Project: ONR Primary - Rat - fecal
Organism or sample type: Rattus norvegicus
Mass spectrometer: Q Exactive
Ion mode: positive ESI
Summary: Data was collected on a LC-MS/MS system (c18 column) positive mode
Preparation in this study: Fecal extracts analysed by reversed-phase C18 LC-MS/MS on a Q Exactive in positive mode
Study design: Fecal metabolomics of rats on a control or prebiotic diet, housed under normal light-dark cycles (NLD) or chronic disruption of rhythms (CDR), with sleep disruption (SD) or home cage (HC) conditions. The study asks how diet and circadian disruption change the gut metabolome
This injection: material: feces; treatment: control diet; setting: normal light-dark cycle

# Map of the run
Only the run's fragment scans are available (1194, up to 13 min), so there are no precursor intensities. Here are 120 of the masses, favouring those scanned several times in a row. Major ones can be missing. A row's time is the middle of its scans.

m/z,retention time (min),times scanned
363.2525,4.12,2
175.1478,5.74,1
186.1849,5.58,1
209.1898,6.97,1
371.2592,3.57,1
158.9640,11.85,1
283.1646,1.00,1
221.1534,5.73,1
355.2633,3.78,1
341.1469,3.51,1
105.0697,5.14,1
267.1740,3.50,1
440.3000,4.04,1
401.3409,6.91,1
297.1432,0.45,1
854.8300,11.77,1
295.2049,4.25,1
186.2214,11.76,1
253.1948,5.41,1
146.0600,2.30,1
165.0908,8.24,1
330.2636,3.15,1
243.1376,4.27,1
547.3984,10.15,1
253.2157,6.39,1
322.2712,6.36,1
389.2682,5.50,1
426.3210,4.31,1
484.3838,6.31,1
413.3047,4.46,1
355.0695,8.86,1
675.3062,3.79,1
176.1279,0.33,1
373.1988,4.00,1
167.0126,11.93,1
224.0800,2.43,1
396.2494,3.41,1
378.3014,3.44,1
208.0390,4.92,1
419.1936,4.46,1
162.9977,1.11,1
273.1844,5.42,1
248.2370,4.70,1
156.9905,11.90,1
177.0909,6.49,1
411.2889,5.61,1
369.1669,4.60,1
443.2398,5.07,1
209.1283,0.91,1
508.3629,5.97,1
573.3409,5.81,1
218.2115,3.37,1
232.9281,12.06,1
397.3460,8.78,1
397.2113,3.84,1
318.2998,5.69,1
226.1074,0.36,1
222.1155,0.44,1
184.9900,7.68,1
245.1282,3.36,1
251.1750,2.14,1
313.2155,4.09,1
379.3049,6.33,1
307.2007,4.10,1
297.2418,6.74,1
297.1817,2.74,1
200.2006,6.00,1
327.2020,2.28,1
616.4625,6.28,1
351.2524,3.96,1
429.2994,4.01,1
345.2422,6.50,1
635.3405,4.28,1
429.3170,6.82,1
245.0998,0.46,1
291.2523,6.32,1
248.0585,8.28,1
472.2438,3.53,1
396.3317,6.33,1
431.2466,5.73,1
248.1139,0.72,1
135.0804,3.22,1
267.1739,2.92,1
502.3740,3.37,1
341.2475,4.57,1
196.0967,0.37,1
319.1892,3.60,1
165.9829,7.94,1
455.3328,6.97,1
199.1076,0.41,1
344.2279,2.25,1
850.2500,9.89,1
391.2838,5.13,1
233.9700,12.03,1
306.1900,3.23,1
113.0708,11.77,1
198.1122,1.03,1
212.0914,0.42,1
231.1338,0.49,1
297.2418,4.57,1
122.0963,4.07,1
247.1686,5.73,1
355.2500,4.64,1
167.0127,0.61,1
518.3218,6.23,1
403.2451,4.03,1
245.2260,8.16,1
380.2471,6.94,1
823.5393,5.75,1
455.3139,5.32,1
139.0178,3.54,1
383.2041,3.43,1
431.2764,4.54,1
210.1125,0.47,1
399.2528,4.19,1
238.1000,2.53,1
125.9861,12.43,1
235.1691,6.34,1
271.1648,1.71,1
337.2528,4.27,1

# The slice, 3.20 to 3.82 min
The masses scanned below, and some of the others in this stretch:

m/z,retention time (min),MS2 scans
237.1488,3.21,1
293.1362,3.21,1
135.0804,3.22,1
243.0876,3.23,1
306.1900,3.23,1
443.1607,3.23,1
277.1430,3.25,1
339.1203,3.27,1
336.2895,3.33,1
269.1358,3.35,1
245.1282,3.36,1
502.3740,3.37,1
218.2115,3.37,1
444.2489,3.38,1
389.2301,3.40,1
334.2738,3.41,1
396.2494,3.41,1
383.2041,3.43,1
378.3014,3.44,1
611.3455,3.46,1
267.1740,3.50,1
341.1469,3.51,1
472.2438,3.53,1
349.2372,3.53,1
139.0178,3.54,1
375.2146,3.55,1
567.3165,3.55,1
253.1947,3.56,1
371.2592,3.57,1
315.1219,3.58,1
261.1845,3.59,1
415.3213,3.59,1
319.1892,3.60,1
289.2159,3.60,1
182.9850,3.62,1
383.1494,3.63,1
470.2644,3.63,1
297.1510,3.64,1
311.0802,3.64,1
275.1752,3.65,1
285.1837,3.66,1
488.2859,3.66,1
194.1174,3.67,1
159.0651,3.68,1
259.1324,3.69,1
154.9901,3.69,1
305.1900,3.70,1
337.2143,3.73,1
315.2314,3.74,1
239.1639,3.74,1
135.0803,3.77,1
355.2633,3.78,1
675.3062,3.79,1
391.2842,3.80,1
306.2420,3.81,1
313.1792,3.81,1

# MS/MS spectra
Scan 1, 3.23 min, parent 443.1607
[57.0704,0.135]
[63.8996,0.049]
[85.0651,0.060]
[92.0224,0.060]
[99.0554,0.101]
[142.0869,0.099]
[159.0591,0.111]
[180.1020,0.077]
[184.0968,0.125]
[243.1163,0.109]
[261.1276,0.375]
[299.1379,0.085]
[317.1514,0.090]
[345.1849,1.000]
C16H32N2O8PS+; most likely C16H31N2O8PS as [M+H]+. No structure assigned. Confidence 0.88. Class: Carboxylic acids and derivatives.
Peak formulas, by exact mass: 345.1849 C16H29N2O4S+ (H3PO4 lost) | 317.1514 C15H26O5P+ (CH6N2O3S lost) | 243.1163 C11H19N2O2S+ | 184.0968 C9H14NO3+ | 180.1020 C10H14NO2+ | 159.0591 C6H11N2OS+ | 142.0869 C7H12NO2+ | 99.0554 C4H7N2O+ | 85.0651 C5H9O+ | 57.0704 C4H9+
Possible structures for C16H31N2O8PS [M+H]+ (probability): 0.13 CCCCC(=O)SCCNC(=O)CCNC(=O)C(O)C(C)(C)COP(=O)(O)O (in silico) | 0.06 CC(C)CC(=O)SCCNC(=O)CCNC(=O)C(O)C(C)(C)COP(=O)(O)O (in silico) | 0.81 not listed

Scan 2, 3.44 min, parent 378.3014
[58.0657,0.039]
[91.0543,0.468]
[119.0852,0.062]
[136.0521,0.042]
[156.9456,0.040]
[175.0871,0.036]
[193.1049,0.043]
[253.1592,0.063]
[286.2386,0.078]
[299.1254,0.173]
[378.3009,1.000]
Best ion formula, uncertain: C23H40NO3+. This scan alone may not settle the call. Confidence 0.65.
Peak formulas, by exact mass: 378.3009 C23H40NO3+ precursor | 286.2386 C16H32NO3+ (C7H8 lost) | 119.0852 C9H11+ | 91.0543 C7H7+ | 58.0657 C3H8N+

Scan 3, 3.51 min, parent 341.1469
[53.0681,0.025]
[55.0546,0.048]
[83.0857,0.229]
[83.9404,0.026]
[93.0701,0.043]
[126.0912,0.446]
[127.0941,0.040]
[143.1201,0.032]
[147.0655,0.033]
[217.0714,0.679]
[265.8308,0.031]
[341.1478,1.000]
Best ion formula, uncertain: C17H22N2NaO4+. This scan alone may not settle the call. Confidence 0.75.
Peak formulas, by exact mass: 341.1478 C17H22N2NaO4+ precursor | 217.0714 C10H12NNaO3+• | 147.0655 C6H11O4+ (C11H11N2Na lost) | 126.0912 C7H12NO+ | 93.0701 C7H9+ | 83.0857 C6H11+ | 55.0546 C4H7+

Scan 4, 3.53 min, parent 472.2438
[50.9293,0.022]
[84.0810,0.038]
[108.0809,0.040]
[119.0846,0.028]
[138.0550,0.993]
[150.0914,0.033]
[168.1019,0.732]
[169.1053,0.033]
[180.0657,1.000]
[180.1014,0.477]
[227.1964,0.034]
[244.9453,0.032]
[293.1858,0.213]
Best ion formula, uncertain: C25H34N3O6+. Confidence 0.69.
Peak formulas, by exact mass: 293.1858 C16H25N2O3+ (C9H9NO3 lost) | 180.1014 C10H14NO2+ | 180.0657 C9H10NO3+ | 168.1019 C9H14NO2+ | 138.0550 C7H8NO2+ | 108.0809 C7H10N+
Possible structures for C25H33N3O6 [M+H]+ (probability): 0.13 CCN(CC)CCCN1C(=O)C(=O)C(=C(O)c2c(C)[nH]c(C(=O)OC)c2C)C1c1ccc(C)o1 | 0.06 CCC(CC)OC1C=C(C(=O)O)CC(NCc2cc(-c3ccc(OC)cc3)no2)C1NC(C)=O | 0.06 CCC(CC)OC1C=C(C(=O)O)CC(NCc2cc(-c3ccc(OC)cc3)on2)C1NC(C)=O | 0.75 not listed

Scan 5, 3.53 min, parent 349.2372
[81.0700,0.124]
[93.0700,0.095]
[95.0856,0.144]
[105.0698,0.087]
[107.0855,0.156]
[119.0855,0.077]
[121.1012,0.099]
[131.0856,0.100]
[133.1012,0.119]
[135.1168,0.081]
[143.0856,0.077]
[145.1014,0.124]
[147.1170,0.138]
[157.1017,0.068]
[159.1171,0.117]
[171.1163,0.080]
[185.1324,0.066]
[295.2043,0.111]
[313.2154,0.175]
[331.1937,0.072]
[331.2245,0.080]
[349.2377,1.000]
[M+H]+ of C21H32O4; best candidate, uncertain: Alfadolone, CC12CC(=O)C3C(CCC4CC(O)CCC43C)C1CCC2C(=O)CO. Confidence 0.53.
Peak formulas, by exact mass: 349.2377 C21H33O4+ precursor | 313.2154 C21H29O2+ (2 H2O lost) | 185.1324 C14H17+ (C7H16O4 lost) | 171.1163 C13H15+ (C8H18O4 lost) | 159.1171 C12H15+ (C9H18O4 lost) | 157.1017 C12H13+ (C9H20O4 lost) | 147.1170 C11H15+ | 145.1014 C11H13+ | 143.0856 C11H11+ | 135.1168 C10H15+ | 133.1012 C10H13+ | 131.0856 C10H11+ | 121.1012 C9H13+ | 119.0855 C9H11+ | 107.0855 C8H11+ | 105.0698 C8H9+ | 95.0856 C7H11+ | 93.0700 C7H9+ | 81.0700 C6H9+
Possible structures for C21H32O4 [M+H]+ (probability): 0.53 Alfadolone, CC12CC(=O)C3C(CCC4CC(O)CCC43C)C1CCC2C(=O)CO | 0.08 CC(=O)C1(O)CCC2C3CCC4CC(O)CCC4(C)C3C(=O)CC21C | 0.39 not listed

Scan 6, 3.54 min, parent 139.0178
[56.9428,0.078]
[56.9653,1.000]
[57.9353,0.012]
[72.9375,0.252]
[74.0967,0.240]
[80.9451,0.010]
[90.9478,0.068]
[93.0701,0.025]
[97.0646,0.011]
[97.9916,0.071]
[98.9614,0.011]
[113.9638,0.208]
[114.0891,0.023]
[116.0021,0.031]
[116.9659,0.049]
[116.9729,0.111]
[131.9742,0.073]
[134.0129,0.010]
Reads as inorganic or metal-containing ion. Confidence 0.80.

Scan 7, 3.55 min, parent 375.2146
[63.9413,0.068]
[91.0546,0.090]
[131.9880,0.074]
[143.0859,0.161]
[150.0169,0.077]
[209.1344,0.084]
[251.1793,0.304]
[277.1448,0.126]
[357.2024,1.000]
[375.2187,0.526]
Low-mass fragments fit 143.0859 C11H11+, 91.0546 C7H7+.

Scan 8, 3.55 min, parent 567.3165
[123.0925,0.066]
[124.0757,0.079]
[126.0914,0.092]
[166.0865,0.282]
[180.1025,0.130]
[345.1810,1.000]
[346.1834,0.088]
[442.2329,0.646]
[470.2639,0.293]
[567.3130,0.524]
Low-mass fragments fit 166.0865 C9H12NO2+, 126.0914 C7H12NO+, 124.0757 C7H10NO+. Candidate ion formulas, none certain: C31H43N4O6+, score 0.09.

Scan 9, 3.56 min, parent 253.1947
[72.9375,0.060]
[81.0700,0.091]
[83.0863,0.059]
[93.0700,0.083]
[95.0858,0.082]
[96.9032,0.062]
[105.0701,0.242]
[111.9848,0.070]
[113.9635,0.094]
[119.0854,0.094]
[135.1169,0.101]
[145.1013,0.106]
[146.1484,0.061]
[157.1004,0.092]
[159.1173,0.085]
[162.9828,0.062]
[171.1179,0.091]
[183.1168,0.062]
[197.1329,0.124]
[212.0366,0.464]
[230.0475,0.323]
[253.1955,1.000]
The ion is C19H25+. This scan alone may not settle the call.

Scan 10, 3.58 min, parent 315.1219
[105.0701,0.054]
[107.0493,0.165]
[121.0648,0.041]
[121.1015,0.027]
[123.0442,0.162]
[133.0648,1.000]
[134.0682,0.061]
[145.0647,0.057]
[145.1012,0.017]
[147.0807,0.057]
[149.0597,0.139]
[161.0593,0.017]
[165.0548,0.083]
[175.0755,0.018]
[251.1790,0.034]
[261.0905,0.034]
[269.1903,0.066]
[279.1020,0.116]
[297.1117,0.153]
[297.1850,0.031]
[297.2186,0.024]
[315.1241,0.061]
C18H19O5+; most likely C18H18O5 as [M+H]+. No structure assigned. Confidence 0.97. Class: Furanoid lignans.
Peak formulas, by exact mass: 315.1241 C18H19O5+ precursor | 297.1117 C18H17O4+ (H2O lost) | 279.1020 C18H15O3+ (2 H2O lost) | 165.0548 C9H9O3+ (C9H10O2 lost) | 149.0597 C9H9O2+ (C9H10O3 lost) | 147.0807 C10H11O+ (C8H8O4 lost) | 145.0647 C10H9O+ (C8H10O4 lost) | 133.0648 C9H9O+ (C9H10O4 lost) | 123.0442 C7H7O2+ (C11H12O3 lost) | 121.0648 C8H9O+ (C10H10O4 lost) | 107.0493 C7H7O+ | 105.0701 C8H9+
Possible structures for C18H18O5 [M+H]+ (probability): 0.26 5-Hydroxyenterolactone, O=C1OCC(Cc2cccc(O)c2)C1Cc1cc(O)cc(O)c1 | 0.10 4'-Hydroxyenterolactone, O=C1OCC(Cc2ccc(O)c(O)c2)C1Cc1cccc(O)c1 | 0.08 4-Hydroxyenterolactone, O=C1OCC(Cc2cccc(O)c2)C1Cc1ccc(O)c(O)c1 | 0.04 6'-Hydroxyenterolactone, O=C1OCC(Cc2cc(O)ccc2O)C1Cc1cccc(O)c1 | 0.04 6-Hydroxyenterolactone, O=C1OCC(Cc2cccc(O)c2)C1Cc1cc(O)ccc1O | 0.48 not listed

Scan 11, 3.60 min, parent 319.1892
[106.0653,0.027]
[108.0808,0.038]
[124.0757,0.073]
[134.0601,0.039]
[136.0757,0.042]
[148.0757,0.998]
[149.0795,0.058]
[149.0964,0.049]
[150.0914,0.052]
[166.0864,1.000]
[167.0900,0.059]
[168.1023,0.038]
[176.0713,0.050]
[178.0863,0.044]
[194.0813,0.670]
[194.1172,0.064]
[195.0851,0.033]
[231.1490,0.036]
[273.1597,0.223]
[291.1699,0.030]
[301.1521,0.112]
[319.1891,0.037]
Low-mass fragments fit 124.0757 C7H10NO+.

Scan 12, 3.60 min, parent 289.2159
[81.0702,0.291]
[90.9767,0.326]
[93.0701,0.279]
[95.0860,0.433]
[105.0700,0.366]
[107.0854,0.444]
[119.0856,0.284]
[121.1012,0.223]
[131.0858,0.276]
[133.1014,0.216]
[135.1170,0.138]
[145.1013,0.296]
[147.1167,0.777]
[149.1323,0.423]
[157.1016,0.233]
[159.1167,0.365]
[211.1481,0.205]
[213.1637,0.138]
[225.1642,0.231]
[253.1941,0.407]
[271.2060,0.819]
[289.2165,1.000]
Tentative: Dehydroepiandrosterone (C19H28O2, [M+H]+), C12(C)CCC3C(CC=C4CC(O)CCC43C)C1CCC2=O, or a close isomer. Ambiguous: androstanedione (CC12CCC3C(CCC4CC(=O)CCC43C)C1CCC2=O) fits too.
Peak formulas, by exact mass: 289.2165 C19H29O2+ precursor | 271.2060 C19H27O+ (H2O lost) | 225.1642 C17H21+ | 213.1637 C16H21+ (C3H8O2 lost) | 211.1481 C16H19+ | 159.1167 C12H15+ (C7H14O2 lost) | 157.1016 C12H13+ (C7H16O2 lost) | 149.1323 C11H17+ (C8H12O2 lost) | 147.1167 C11H15+ (C8H14O2 lost) | 145.1013 C11H13+ (C8H16O2 lost) | 135.1170 C10H15+ (C9H14O2 lost) | 133.1014 C10H13+ (C9H16O2 lost) | 131.0858 C10H11+ (C9H18O2 lost) | 121.1012 C9H13+ (C10H16O2 lost) | 119.0856 C9H11+ (C10H18O2 lost) | 107.0854 C8H11+ (C11H18O2 lost) | 105.0700 C8H9+ (C11H20O2 lost) | 95.0860 C7H11+ (C12H18O2 lost) | 93.0701 C7H9+ (C12H20O2 lost) | 81.0702 C6H9+

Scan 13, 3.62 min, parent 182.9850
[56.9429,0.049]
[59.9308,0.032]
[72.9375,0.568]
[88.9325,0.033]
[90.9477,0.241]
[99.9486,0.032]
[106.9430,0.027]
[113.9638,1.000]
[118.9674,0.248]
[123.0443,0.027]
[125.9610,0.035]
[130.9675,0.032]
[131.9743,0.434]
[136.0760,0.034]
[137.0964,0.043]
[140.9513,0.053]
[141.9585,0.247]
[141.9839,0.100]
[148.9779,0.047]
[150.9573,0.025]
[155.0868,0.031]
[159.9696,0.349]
Reads as inorganic or metal-containing ion. Confidence 0.80.

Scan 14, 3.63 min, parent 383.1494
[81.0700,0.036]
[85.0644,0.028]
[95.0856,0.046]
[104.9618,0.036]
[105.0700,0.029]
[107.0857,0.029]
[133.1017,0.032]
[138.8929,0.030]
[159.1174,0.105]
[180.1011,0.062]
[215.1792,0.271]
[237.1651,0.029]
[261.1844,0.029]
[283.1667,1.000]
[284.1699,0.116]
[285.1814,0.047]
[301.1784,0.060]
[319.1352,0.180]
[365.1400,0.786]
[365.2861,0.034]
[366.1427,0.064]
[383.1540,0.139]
Best ion formula, uncertain: C17H28NaO6S+. Confidence 0.64.
Peak formulas, by exact mass: 383.1540 C17H28NaO6S+ precursor | 365.1400 C17H26NaO5S+ (H2O lost) | 319.1352 C16H24NaO3S+ (CH2O2 + H2O lost) | 301.1784 C17H26NaO3+ (H2O3S lost) | 215.1792 C16H23+ | 159.1174 C12H15+ | 95.0856 C7H11+

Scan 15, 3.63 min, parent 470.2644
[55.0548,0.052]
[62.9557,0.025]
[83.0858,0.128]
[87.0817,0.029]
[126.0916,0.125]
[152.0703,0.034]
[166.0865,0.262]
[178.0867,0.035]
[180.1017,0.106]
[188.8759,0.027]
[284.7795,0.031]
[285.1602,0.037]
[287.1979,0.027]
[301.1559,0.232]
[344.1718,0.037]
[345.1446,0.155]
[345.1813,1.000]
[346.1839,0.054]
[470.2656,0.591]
Best ion formula, uncertain: C26H36N3O5+. May be an in-source fragment. Confidence 0.90.
Peak formulas, by exact mass: 470.2656 C26H36N3O5+ precursor | 345.1813 C19H25N2O4+ (C7H11NO lost) | 345.1446 C18H21N2O5+ (C8H15N lost) | 301.1559 C17H21N2O3+ (C9H15NO2 lost) | 180.1017 C10H14NO2+ | 166.0865 C9H12NO2+ | 126.0916 C7H12NO+ | 83.0858 C6H11+ | 55.0548 C4H7+

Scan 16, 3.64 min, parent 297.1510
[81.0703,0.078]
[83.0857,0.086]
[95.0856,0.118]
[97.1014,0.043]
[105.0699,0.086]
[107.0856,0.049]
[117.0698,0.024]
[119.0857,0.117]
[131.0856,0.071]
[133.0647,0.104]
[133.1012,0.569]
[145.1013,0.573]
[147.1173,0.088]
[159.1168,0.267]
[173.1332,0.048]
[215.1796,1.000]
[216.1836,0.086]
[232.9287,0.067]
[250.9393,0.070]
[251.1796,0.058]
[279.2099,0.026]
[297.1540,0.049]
Low-mass fragments fit 159.1168 C12H15+, 147.1173 C11H15+, 145.1013 C11H13+, 133.1012 C10H13+, 131.0856 C10H11+, 119.0857 C9H11+, 105.0699 C8H9+, 95.0856 C7H11+, 83.0857 C6H11+, 81.0703 C6H9+. Candidate ion formulas, none certain: C16H25O3S+, score 0.46.

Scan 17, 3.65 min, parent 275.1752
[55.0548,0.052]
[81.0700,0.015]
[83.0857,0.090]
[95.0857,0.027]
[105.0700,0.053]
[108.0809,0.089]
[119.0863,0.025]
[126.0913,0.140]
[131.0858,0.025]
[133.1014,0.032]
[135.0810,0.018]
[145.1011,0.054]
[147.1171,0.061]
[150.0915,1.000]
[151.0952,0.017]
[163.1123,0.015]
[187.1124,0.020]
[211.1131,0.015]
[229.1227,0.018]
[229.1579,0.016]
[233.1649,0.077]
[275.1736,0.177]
C16H23N2O2+; most likely C16H22N2O2 as [M+H]+. No structure assigned. Confidence 0.72.
Peak formulas, by exact mass: 275.1736 C16H23N2O2+ precursor | 233.1649 C14H21N2O+ (C2H2O lost) | 150.0915 C9H12NO+ (C7H11NO lost) | 147.1171 C11H15+ (C5H8N2O2 lost) | 145.1011 C11H13+ (C5H10N2O2 lost) | 126.0913 C7H12NO+ (C9H11NO lost) | 108.0809 C7H10N+ (C9H13NO2 lost) | 105.0700 C8H9+ (C8H14N2O2 lost) | 83.0857 C6H11+ (C10H12N2O2 lost) | 55.0548 C4H7+

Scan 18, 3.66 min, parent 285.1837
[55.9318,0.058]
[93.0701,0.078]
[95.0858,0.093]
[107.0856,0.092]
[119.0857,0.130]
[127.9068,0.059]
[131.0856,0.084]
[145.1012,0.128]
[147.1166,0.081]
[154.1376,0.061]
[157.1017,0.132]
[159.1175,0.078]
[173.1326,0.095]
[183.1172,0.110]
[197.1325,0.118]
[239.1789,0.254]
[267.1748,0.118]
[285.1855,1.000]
Best ion formula, uncertain: C19H25O2+. Confidence 0.74.
Peak formulas, by exact mass: 285.1855 C19H25O2+ precursor | 267.1748 C19H23O+ (H2O lost) | 239.1789 C18H23+ (CH2O2 lost) | 197.1325 C15H17+ (C4H8O2 lost) | 183.1172 C14H15+ (C5H10O2 lost) | 173.1326 C13H17+ (C6H8O2 lost) | 159.1175 C12H15+ (C7H10O2 lost) | 157.1017 C12H13+ (C7H12O2 lost) | 147.1166 C11H15+ (C8H10O2 lost) | 145.1012 C11H13+ (C8H12O2 lost) | 131.0856 C10H11+ (C9H14O2 lost) | 119.0857 C9H11+ (C10H14O2 lost) | 107.0856 C8H11+ (C11H14O2 lost) | 95.0858 C7H11+ (C12H14O2 lost) | 93.0701 C7H9+ (C12H16O2 lost)

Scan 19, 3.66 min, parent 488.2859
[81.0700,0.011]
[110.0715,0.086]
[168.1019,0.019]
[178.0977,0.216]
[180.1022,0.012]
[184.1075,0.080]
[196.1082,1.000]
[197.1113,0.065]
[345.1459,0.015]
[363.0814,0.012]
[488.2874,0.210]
Low-mass fragments fit 110.0715 C5H8N3+. Candidate ion formulas, none certain: C25H38N5O5+, score 0.18.

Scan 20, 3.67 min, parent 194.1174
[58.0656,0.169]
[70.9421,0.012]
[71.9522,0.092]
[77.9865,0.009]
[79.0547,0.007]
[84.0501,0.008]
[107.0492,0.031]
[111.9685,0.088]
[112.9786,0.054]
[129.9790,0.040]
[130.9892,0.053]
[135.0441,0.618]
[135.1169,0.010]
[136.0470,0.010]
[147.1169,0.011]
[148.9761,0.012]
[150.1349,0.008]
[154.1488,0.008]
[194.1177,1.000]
C11H16NO2+; most likely C11H16NO2 as [M]+. No structure assigned. Confidence 0.81.
Peak formulas, by exact mass: 194.1177 C11H16NO2+ precursor | 135.0441 C8H7O2+ (C3H9N lost) | 107.0492 C7H7O+ (C4H9NO lost) | 58.0656 C3H8N+ (C8H8O2 lost)
Possible structures for C11H16NO2 [M]+ (probability): 0.48 (4-carboxyphenyl)methyl-trimethylazanium, C[N+](C)(C)Cc1ccc(C(=O)O)cc1 | 0.03 (3-carboxyphenyl)methyl-trimethylazanium, C[N+](C)(C)Cc1cccc(C(=O)O)c1 | 0.49 not listed

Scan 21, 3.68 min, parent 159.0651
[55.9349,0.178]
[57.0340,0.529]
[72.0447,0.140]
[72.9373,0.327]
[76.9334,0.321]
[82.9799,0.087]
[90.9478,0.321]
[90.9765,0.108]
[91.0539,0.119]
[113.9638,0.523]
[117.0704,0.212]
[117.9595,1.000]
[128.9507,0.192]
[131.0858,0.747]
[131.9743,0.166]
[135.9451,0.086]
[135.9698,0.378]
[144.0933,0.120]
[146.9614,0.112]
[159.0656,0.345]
Best ion formula, uncertain: C7H11O4+. This scan alone may not settle the call.

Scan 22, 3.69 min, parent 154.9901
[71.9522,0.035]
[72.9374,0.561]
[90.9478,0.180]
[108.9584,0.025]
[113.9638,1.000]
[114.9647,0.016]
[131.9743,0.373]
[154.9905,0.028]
Reads as inorganic or metal-containing ion. Confidence 0.80.

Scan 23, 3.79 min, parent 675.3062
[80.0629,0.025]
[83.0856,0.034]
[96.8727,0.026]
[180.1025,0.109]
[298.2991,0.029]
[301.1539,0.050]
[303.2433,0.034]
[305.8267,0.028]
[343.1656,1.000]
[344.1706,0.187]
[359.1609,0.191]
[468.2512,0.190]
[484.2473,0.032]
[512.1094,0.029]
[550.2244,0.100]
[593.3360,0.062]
Candidate ion formulas, none certain: C41H43N2O7+, score 0.19.

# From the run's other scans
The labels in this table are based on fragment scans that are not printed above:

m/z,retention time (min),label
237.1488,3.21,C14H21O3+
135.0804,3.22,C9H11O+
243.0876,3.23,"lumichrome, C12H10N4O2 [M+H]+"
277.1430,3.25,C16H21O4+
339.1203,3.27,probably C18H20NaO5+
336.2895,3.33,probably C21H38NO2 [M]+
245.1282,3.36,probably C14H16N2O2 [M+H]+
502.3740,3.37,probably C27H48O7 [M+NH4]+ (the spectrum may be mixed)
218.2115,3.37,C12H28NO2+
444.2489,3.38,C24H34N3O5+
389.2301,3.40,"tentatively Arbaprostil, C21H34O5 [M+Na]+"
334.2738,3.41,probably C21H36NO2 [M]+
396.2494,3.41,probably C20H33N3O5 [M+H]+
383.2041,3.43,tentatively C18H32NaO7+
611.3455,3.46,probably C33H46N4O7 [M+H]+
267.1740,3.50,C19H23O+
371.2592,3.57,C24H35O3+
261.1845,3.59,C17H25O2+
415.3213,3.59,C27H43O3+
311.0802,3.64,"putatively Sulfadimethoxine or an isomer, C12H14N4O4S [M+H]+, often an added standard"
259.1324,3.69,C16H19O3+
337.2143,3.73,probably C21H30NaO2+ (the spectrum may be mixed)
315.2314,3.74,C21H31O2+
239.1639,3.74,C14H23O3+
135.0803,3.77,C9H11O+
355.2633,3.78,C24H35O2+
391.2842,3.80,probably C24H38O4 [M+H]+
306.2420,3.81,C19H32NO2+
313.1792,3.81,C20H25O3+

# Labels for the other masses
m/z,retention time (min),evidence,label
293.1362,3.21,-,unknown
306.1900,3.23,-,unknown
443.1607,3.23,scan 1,probably C16H31N2O8PS [M+H]+
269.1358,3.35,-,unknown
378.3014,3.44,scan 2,tentatively C23H40NO3+
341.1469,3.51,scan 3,tentatively C17H22N2NaO4+
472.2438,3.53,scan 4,tentatively C25H34N3O6+
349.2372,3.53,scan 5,"tentatively Alfadolone, C21H32O4 [M+H]+"
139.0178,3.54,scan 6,probably an inorganic or metal-containing ion
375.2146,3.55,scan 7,unknown
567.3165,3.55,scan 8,unknown
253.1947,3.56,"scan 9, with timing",probably [M+H-2H2O]+ of the molecule that gives 289.2159 (tentatively Dehydroepiandrosterone or an isomer)
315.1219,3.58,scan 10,probably C18H18O5 [M+H]+
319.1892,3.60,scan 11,unknown
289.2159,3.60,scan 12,"tentatively Dehydroepiandrosterone or an isomer, C19H28O2 [M+H]+"
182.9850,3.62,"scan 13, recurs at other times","probably an inorganic or metal-containing ion (perhaps background, or a peak's tail)"
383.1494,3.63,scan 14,tentatively C17H28NaO6S+
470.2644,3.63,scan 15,tentatively C26H36N3O5+
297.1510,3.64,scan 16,unknown
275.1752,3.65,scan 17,probably C16H22N2O2 [M+H]+
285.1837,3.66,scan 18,tentatively C19H25O2+
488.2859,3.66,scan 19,unknown
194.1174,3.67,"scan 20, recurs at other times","probably C11H16NO2 [M]+ (perhaps background, or a peak's tail)"
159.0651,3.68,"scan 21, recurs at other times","tentatively C7H11O4+ (perhaps background, or a peak's tail)"
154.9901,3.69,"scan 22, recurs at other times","probably an inorganic or metal-containing ion (perhaps background, or a peak's tail)"
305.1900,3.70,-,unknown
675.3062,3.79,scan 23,unknown

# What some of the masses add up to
- At 3.60 min, 2 masses probably come from one molecule, tentatively Dehydroepiandrosterone or an isomer (C19H28O2): 289.2159 [M+H]+ and 253.1947 [M+H-2H2O]+.